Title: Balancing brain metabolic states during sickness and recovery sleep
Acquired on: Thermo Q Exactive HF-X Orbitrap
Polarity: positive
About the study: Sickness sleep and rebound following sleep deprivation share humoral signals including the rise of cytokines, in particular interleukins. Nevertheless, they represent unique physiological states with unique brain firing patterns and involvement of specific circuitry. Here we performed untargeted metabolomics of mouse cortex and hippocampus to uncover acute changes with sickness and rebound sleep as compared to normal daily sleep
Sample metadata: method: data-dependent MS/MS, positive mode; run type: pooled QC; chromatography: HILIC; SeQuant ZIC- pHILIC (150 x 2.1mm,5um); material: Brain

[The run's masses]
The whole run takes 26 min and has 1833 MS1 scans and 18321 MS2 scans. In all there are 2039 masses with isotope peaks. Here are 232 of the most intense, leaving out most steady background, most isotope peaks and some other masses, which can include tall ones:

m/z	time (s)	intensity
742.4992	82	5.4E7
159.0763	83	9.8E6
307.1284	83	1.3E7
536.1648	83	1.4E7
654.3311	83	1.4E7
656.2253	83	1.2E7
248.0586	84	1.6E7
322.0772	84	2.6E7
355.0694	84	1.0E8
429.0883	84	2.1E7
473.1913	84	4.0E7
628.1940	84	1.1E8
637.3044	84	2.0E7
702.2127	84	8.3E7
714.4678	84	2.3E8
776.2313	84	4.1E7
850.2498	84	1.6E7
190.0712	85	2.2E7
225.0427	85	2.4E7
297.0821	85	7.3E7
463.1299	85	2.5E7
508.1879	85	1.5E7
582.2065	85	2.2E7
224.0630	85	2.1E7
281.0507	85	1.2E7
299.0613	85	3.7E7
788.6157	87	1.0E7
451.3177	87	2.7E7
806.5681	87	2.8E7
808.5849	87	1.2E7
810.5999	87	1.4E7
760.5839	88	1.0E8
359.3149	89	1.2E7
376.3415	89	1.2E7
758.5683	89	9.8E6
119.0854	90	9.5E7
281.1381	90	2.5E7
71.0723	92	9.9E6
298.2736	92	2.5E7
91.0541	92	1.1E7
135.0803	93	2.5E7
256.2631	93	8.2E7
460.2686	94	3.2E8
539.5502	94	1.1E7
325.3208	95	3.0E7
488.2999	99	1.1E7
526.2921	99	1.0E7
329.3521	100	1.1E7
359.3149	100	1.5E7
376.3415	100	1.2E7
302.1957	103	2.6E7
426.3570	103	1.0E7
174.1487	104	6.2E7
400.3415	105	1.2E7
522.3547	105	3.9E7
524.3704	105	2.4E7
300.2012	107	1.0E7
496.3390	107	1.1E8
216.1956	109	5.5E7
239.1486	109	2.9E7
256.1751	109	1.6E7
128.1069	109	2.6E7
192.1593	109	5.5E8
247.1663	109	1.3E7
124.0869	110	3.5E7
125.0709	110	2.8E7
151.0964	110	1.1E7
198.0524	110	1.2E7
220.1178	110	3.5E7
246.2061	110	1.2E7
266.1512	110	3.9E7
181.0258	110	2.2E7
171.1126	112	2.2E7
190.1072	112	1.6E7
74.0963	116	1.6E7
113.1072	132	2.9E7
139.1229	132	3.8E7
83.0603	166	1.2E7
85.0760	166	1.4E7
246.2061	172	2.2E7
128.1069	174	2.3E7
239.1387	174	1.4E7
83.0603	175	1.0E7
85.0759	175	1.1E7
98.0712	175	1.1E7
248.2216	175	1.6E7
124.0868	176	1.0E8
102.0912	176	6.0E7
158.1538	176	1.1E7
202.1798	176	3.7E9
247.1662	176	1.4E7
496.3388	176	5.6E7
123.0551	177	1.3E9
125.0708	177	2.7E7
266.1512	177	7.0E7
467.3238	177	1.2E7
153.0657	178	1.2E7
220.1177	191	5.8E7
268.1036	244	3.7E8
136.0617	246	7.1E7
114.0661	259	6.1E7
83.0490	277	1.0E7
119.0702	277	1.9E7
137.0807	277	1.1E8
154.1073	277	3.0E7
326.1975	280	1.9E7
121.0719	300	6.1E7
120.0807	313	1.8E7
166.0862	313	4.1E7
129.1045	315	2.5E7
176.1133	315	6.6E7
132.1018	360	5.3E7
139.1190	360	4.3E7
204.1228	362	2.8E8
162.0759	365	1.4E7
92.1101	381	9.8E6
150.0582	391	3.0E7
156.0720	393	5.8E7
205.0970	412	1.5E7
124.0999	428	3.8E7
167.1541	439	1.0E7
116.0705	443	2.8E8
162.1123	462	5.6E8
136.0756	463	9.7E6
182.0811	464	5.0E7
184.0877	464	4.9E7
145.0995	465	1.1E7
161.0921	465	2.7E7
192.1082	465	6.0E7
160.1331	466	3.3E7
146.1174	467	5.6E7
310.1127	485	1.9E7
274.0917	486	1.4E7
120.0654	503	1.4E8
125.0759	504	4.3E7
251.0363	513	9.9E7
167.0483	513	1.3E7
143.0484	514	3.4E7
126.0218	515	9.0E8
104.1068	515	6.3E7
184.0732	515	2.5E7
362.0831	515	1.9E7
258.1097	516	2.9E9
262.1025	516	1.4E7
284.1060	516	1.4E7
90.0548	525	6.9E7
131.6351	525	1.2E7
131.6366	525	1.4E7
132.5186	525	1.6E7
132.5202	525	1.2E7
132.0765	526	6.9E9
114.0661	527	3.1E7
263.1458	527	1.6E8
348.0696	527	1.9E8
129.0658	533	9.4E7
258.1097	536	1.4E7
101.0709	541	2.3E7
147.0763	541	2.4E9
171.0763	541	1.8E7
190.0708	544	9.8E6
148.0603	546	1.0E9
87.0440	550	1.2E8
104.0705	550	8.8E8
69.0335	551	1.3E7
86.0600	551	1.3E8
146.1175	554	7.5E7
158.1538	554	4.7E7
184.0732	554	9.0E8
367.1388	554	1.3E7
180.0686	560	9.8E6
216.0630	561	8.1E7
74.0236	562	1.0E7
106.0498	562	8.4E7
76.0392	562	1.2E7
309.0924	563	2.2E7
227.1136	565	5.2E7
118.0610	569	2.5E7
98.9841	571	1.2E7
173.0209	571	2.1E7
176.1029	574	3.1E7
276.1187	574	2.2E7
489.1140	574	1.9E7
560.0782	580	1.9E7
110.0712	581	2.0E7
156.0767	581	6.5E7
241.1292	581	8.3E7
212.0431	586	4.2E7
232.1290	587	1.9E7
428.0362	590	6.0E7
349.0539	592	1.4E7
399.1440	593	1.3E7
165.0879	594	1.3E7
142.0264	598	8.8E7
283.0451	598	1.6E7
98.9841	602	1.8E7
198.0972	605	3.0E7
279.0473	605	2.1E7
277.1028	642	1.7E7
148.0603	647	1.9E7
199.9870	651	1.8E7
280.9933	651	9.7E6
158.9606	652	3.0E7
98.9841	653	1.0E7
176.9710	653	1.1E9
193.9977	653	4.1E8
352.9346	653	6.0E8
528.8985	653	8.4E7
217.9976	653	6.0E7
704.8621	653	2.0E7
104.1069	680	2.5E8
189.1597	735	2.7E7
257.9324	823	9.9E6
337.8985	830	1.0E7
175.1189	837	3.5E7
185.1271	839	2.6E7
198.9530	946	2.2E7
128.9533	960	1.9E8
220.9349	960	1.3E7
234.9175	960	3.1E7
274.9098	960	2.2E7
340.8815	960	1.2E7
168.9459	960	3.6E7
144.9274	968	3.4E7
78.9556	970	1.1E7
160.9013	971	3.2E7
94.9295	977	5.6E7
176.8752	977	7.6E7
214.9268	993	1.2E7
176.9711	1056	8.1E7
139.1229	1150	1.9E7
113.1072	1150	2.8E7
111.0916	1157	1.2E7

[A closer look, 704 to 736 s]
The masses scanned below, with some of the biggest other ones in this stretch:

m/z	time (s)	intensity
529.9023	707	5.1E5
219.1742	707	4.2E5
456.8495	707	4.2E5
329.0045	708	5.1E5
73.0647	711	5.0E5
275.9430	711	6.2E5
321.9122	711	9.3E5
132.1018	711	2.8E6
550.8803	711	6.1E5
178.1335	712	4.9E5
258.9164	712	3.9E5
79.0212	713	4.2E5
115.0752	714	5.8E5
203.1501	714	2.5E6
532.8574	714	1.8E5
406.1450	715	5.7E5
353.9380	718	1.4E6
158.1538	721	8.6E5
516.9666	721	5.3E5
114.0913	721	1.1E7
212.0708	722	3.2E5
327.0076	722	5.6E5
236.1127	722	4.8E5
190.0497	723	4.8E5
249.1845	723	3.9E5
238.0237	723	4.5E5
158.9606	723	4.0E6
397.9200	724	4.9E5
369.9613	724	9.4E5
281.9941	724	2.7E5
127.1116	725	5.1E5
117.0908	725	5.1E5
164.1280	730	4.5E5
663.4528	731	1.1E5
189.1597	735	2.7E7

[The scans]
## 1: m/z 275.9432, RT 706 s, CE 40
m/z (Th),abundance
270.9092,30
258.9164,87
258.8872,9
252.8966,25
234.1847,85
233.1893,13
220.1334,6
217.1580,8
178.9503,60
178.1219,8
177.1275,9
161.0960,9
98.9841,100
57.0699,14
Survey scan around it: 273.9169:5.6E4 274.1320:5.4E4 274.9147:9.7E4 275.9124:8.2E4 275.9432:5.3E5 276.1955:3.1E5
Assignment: Losses from the precursor: NH3 to 258.9164. Fragments with one fitting formula: 57.0699 C4H9+. No formula scored well. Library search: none.

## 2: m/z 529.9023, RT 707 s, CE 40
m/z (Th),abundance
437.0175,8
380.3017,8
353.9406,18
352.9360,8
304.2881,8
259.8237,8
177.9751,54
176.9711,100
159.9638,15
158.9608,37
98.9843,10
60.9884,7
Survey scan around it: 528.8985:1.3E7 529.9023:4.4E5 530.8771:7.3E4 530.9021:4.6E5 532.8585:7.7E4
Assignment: Reads as inorganic or metal-containing ion.

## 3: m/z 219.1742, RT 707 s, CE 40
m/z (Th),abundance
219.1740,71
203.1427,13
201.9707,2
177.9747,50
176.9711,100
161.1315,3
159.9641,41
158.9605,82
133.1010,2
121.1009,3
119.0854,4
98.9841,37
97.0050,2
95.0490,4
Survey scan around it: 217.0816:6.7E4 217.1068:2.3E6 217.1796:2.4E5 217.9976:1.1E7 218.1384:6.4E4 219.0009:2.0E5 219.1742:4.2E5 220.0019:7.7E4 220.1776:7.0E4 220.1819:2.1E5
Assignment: Ion formula probably C15H23O+. Much of the strong signal is not assigned to this ion.

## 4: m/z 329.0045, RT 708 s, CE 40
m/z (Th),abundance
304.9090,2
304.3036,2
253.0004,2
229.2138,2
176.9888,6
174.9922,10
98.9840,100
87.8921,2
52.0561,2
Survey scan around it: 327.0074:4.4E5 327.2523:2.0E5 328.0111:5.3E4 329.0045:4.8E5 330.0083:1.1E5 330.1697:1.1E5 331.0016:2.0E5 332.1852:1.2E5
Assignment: Ion formula probably C9H19Cl3O4P+. The selected precursor is its M+2 isotope peak.

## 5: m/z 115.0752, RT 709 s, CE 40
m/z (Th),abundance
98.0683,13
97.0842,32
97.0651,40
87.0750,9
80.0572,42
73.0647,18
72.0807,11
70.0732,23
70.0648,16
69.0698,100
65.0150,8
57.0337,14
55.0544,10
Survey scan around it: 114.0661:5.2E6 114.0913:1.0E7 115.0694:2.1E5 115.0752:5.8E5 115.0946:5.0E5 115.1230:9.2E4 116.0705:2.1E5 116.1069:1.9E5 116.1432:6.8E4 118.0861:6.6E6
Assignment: Losses from the precursor: H2O to 97.0651, CH2O2 to 69.0698. Fragments with one fitting formula: 97.0651 C6H9O+, 73.0647 C4H9O+, 70.0648 C4H8N+, 69.0698 C5H9+, 57.0337 C3H5O+, 55.0544 C4H7+. Often a marker: 70.0648 (proline immonium); isomers are possible. No formula scored well. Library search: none. The spectrum may be mixed.

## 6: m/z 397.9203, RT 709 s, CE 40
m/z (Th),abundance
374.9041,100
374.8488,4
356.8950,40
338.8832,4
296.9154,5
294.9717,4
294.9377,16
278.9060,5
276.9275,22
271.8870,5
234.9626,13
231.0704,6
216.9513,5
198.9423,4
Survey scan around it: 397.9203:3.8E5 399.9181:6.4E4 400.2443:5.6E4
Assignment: Reads as inorganic or metal-containing ion.

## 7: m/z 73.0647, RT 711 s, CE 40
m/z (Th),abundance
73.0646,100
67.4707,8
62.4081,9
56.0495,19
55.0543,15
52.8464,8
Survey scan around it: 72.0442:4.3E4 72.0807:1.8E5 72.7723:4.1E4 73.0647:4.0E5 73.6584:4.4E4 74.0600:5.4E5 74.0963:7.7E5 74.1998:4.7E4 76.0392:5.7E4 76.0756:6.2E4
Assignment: C4H9O+; most likely C4H8O as [M+H]+. No structure assigned.

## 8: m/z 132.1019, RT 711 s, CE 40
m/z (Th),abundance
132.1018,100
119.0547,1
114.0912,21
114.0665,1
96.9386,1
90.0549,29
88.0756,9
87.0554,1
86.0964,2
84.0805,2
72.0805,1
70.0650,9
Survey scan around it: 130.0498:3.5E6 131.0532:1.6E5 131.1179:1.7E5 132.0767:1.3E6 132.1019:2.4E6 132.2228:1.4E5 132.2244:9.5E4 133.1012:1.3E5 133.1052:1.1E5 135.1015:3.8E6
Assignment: [M+H]+ of C6H13NO2; a weak lead is 4-(2-Hydroxyethyl)morpholine, OCCN1CCOCC1 or something close to it.
Peak assignments:
70.0650 C4H8N+
84.0805 C5H10N+
86.0964 C5H12N+
88.0756 C4H10NO+
90.0549 C3H8NO2+
114.0912 C6H12NO+
132.1018 precursor

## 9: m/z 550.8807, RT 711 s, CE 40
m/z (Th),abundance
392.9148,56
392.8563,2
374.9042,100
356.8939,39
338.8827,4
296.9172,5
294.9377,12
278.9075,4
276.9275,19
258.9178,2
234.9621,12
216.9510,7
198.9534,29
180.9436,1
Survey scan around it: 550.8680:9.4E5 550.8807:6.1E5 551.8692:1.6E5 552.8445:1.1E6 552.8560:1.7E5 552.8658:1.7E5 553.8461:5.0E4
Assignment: Reads as inorganic or metal-containing ion. The spectrum may be mixed.

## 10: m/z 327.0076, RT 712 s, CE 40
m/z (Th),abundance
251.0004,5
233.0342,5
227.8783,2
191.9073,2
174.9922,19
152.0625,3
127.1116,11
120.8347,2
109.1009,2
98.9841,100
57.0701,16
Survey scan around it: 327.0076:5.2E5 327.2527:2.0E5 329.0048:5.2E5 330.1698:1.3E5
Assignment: Ion formula probably C9H19Cl3O4P+.
Peak assignments:
57.0701 C4H9+
127.1116 C8H15O+

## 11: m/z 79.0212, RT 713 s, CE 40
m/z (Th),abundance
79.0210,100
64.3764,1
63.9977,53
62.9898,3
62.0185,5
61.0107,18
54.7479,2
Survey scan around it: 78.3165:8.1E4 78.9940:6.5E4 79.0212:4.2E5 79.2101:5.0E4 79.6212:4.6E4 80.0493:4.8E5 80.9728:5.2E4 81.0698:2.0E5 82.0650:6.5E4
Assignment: Tentatively Dimethyl sulfoxide, C[S+](C)[O-] (C2H6OS, [M+H]+).
Peak assignments:
61.0107 C2H5S+
62.9898 CH3OS+
79.0210 precursor
Ranked candidates for C2H6OS [M+H]+:
0.65 Dimethyl sulfoxide, C[S+](C)[O-]
0.35 not listed

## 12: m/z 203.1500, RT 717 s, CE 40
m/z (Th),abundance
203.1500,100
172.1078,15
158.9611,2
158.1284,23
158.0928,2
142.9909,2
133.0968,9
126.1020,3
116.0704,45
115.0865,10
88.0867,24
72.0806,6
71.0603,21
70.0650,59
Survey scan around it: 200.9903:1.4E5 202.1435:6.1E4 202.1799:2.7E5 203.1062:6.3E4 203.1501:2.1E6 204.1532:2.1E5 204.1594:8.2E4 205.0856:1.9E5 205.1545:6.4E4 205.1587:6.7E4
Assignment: Putatively Symmetric dimethylarginine (C8H18N4O2, [M+H]+): CN=C(NC)NCCCC(N)C(=O)O Ambiguous: N,N-dimethylarginine (CN(C)C(=N)NCCCC(N)C(=O)O) fits too.
Peak assignments:
70.0650 C4H8N+
71.0603 C3H7N2+
72.0806 C4H10N+
88.0867 C3H10N3+
115.0865 C5H11N2O+
116.0704 C5H10NO2+
126.1020 C6H12N3+
133.0968 C5H13N2O2+
158.1284 C7H16N3O+
172.1078 C7H14N3O2+
203.1500 precursor

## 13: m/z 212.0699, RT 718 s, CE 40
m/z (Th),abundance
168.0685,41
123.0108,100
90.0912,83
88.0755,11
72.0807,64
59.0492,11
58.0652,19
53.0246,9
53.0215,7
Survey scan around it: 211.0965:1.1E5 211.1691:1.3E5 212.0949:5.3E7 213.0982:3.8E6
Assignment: Fragments with one fitting formula: 90.0912 C4H12NO+, 88.0755 C4H10NO+, 72.0807 C4H10N+, 59.0492 C3H7O+, 58.0652 C3H8N+. No formula scored well. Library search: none. The spectrum may be mixed.

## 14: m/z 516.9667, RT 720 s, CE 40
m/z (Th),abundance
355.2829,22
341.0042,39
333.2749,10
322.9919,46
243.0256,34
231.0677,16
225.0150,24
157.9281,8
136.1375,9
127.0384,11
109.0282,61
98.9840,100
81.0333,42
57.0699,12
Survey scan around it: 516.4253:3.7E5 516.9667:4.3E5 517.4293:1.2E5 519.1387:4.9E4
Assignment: Fragments with one fitting formula: 127.0384 C6H7O3+, 109.0282 C6H5O2+, 81.0333 C5H5O+, 57.0699 C4H9+. No formula scored well. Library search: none.

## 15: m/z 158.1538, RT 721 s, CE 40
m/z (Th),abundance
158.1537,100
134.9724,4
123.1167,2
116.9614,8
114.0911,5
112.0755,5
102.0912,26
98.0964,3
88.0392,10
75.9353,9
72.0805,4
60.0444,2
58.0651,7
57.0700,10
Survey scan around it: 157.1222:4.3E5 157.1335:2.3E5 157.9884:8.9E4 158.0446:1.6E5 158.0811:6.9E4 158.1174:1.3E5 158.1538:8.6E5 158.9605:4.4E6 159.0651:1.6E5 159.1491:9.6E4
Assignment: Composition C9H20NO+; not identified further.
Peak assignments:
57.0700 C4H9+
58.0651 C3H8N+
60.0444 C2H6NO+
72.0805 C4H10N+
98.0964 C6H12N+
102.0912 C5H12NO+
114.0911 C6H12NO+
123.1167 C9H15+
158.1537 precursor

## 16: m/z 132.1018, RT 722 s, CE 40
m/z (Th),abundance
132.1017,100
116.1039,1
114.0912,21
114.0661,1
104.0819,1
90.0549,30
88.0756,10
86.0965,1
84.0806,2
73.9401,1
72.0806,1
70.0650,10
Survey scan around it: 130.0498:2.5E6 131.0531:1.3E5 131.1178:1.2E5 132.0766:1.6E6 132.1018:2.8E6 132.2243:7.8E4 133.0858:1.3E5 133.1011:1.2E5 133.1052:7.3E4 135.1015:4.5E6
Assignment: [M+H]+ of C6H13NO2; a weak lead is 4-(2-Hydroxyethyl)morpholine, OCCN1CCOCC1 or something close to it.
Peak assignments:
70.0650 C4H8N+
72.0806 C4H10N+
84.0806 C5H10N+
88.0756 C4H10NO+
90.0549 C3H8NO2+
114.0912 C6H12NO+
132.1017 precursor

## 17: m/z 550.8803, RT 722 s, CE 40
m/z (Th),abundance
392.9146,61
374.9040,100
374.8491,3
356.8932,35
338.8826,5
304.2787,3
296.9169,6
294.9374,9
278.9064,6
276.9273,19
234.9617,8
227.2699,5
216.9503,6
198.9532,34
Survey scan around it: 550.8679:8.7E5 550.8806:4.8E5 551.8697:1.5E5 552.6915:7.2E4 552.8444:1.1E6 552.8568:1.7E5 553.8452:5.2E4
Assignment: Reads as inorganic or metal-containing ion. The spectrum may be mixed.

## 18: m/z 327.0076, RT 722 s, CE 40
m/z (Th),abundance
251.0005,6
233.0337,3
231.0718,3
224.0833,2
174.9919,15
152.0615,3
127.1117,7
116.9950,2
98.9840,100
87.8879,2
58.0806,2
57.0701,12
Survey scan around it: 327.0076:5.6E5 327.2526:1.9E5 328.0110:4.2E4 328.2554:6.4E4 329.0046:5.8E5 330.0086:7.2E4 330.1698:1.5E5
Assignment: Ion formula probably C9H19Cl3O4P+.
Peak assignments:
57.0701 C4H9+
127.1117 C8H15O+

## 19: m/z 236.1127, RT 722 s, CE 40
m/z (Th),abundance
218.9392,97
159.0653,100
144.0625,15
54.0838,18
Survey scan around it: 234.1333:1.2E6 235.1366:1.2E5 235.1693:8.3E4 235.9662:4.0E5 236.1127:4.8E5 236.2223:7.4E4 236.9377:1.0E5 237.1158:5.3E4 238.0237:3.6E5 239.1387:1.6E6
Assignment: [M+NH4]+ of C9H14O6; a weak lead is triacetin, CC(=O)OCC(COC(C)=O)OC(C)=O or something close to it.

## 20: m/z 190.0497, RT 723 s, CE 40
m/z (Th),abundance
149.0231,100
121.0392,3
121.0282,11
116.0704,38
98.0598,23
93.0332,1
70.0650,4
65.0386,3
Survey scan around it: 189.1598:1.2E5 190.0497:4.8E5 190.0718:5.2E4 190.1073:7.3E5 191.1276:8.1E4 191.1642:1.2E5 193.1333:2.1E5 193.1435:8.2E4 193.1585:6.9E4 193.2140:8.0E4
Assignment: Ion formula probably C10H8NO3+. The spectrum may be mixed.
Peak assignments:
121.0282 C7H5O2+
149.0231 C8H5O3+

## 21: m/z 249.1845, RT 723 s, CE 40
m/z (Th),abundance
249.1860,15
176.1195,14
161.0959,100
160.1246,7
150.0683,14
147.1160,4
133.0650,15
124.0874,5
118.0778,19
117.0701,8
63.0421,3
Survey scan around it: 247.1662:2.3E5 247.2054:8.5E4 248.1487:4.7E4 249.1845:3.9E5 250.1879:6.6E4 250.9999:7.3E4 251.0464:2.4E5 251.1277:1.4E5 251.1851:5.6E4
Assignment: Composition C16H25O2+; not identified further.
Peak assignments:
117.0701 C9H9+
118.0778 C9H10+•
133.0650 C9H9O+
147.1160 C11H15+
150.0683 C9H10O2+•
161.0959 C11H13O+
176.1195 C12H16O+•
249.1860 precursor

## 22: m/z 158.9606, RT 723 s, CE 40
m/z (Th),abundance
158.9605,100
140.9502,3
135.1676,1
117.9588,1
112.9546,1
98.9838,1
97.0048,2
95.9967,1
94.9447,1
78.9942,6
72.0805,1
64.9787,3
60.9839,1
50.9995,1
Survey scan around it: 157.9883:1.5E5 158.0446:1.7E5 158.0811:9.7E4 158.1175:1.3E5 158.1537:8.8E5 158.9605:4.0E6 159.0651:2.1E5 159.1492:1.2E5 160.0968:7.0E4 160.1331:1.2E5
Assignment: Composition CH5O5P2+; not identified further. This scan alone may not settle the call.
Peak assignments:
112.9546 H3O3P2+
140.9502 CH3O4P2+
158.9605 precursor

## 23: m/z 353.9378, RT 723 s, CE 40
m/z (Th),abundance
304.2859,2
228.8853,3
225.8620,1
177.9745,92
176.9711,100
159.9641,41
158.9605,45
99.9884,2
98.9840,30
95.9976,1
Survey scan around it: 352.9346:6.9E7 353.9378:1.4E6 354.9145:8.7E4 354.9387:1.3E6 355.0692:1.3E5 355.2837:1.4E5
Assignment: Reads as inorganic or metal-containing ion.

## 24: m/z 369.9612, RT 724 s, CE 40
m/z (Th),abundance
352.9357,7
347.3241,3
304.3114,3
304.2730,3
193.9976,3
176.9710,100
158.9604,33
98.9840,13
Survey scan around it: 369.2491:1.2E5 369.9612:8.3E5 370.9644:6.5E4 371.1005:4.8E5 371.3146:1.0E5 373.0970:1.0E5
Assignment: Reads as inorganic or metal-containing ion.

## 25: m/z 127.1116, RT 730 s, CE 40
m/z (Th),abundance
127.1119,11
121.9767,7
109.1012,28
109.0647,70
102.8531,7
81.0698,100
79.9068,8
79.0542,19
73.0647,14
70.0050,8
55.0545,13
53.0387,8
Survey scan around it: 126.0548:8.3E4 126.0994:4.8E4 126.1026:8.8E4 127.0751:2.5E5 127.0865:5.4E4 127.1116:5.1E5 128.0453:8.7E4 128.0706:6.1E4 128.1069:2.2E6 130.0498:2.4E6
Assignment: C8H15O+; most likely C8H14O as [M+H]+. No structure assigned.
Peak assignments:
53.0387 C4H5+
55.0545 C4H7+
73.0647 C4H9O+
79.0542 C6H7+
81.0698 C6H9+
109.1012 C8H13+
127.1119 precursor

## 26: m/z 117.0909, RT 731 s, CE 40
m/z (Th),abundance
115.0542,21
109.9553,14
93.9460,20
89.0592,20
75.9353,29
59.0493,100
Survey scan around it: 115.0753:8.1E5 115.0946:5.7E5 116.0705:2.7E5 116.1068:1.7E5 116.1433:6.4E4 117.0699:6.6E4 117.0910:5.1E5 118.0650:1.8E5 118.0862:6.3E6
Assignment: Composition C6H13O2+; not identified further.
Peak assignments:
59.0493 C3H7O+
89.0592 C4H9O2+

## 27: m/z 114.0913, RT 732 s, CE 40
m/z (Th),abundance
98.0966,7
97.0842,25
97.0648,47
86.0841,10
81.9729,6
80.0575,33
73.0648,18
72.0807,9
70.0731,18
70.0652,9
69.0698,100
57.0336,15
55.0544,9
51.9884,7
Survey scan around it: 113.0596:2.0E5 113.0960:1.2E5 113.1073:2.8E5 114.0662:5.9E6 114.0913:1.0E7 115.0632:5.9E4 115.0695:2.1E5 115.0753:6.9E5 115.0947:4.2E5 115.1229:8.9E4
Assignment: Composition C6H12NO+; not identified further.
Peak assignments:
55.0544 C4H7+
57.0336 C3H5O+
69.0698 C5H9+
70.0652 C4H8N+
72.0807 C4H10N+
73.0648 C4H9O+
97.0648 C6H9O+

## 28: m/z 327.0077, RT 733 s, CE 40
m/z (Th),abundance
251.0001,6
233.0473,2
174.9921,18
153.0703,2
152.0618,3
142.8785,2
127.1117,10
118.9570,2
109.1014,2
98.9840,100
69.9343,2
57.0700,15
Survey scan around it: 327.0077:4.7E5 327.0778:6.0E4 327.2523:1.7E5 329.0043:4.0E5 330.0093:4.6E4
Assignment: Composition C9H19Cl3O4P+; not identified further. Class: Organic phosphoric acids and derivatives.
Peak assignments:
57.0700 C4H9+
127.1117 C8H15O+
Ranked candidates for C9H18Cl3O4P [M+H]+:
0.28 Tris(1-chloro-2-propyl)phosphate, CC(CCl)OP(=O)(OC(C)CCl)OC(C)CCl
0.05 bis(1-chloropropan-2-yl) 2-chloropropyl phosphate, CC(Cl)COP(=O)(OC(C)CCl)OC(C)CCl
0.04 Tris(2-chloropropyl) phosphate, CC(Cl)COP(=O)(OCC(C)Cl)OCC(C)Cl
0.63 not listed

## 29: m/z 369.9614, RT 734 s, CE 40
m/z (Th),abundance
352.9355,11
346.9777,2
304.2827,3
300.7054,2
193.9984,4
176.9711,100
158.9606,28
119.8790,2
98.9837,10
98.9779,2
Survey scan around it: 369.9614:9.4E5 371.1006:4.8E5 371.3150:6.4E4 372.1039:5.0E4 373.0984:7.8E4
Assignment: Reads as inorganic or metal-containing ion.

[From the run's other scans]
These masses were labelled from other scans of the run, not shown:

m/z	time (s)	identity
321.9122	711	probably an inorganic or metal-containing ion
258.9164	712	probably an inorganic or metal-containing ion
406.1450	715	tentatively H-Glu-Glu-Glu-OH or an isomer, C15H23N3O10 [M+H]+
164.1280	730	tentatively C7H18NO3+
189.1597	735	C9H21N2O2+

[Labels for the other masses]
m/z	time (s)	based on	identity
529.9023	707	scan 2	probably an inorganic or metal-containing ion
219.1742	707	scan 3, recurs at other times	tentatively C15H23O+ (the spectrum may be mixed) (perhaps background, or a peak's tail)
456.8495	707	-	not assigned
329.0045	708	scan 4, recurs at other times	perhaps an isotope peak of C9H19Cl3O4P+ (perhaps background, or a peak's tail)
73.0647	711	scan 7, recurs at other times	probably C4H8O [M+H]+ (perhaps background, or a peak's tail)
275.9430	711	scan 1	not assigned
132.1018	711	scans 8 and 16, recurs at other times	tentatively 4-(2-Hydroxyethyl)morpholine or an isomer, C6H13NO2 [M+H]+, usually a lab contaminant (perhaps background, or a peak's tail)
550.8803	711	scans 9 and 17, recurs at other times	probably an inorganic or metal-containing ion (perhaps background, or a peak's tail)
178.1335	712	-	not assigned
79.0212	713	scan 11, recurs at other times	tentatively Dimethyl sulfoxide, C2H6OS [M+H]+, usually a lab contaminant (perhaps background, or a peak's tail)
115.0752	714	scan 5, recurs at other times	not assigned (perhaps background, or a peak's tail)
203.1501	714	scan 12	putatively Symmetric dimethylarginine or an isomer, C8H18N4O2 [M+H]+
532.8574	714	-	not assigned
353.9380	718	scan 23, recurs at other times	probably an inorganic or metal-containing ion (perhaps background, or a peak's tail)
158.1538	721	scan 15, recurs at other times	C9H20NO+ (perhaps background, or a peak's tail)
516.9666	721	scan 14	not assigned
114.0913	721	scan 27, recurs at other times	C6H12NO+ (perhaps background, or a peak's tail)
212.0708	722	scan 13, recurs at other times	not assigned (perhaps background, or a peak's tail)
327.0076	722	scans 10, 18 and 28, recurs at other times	tentatively C9H19Cl3O4P+ (perhaps background, or a peak's tail)
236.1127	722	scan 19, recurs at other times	tentatively triacetin or an isomer, C9H14O6 [M+NH4]+ (perhaps background, or a peak's tail)
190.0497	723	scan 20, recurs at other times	tentatively C10H8NO3+ (the spectrum may be mixed) (perhaps background, or a peak's tail)
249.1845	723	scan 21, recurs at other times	C16H25O2+ (perhaps background, or a peak's tail)
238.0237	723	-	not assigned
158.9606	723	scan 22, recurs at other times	probably CH5O5P2+ (perhaps background, or a peak's tail)
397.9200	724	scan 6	probably an inorganic or metal-containing ion
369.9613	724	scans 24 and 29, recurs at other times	probably an inorganic or metal-containing ion (perhaps background, or a peak's tail)
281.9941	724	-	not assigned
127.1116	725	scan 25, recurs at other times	probably C8H14O [M+H]+ (perhaps background, or a peak's tail)
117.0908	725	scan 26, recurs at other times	C6H13O2+ (perhaps background, or a peak's tail)
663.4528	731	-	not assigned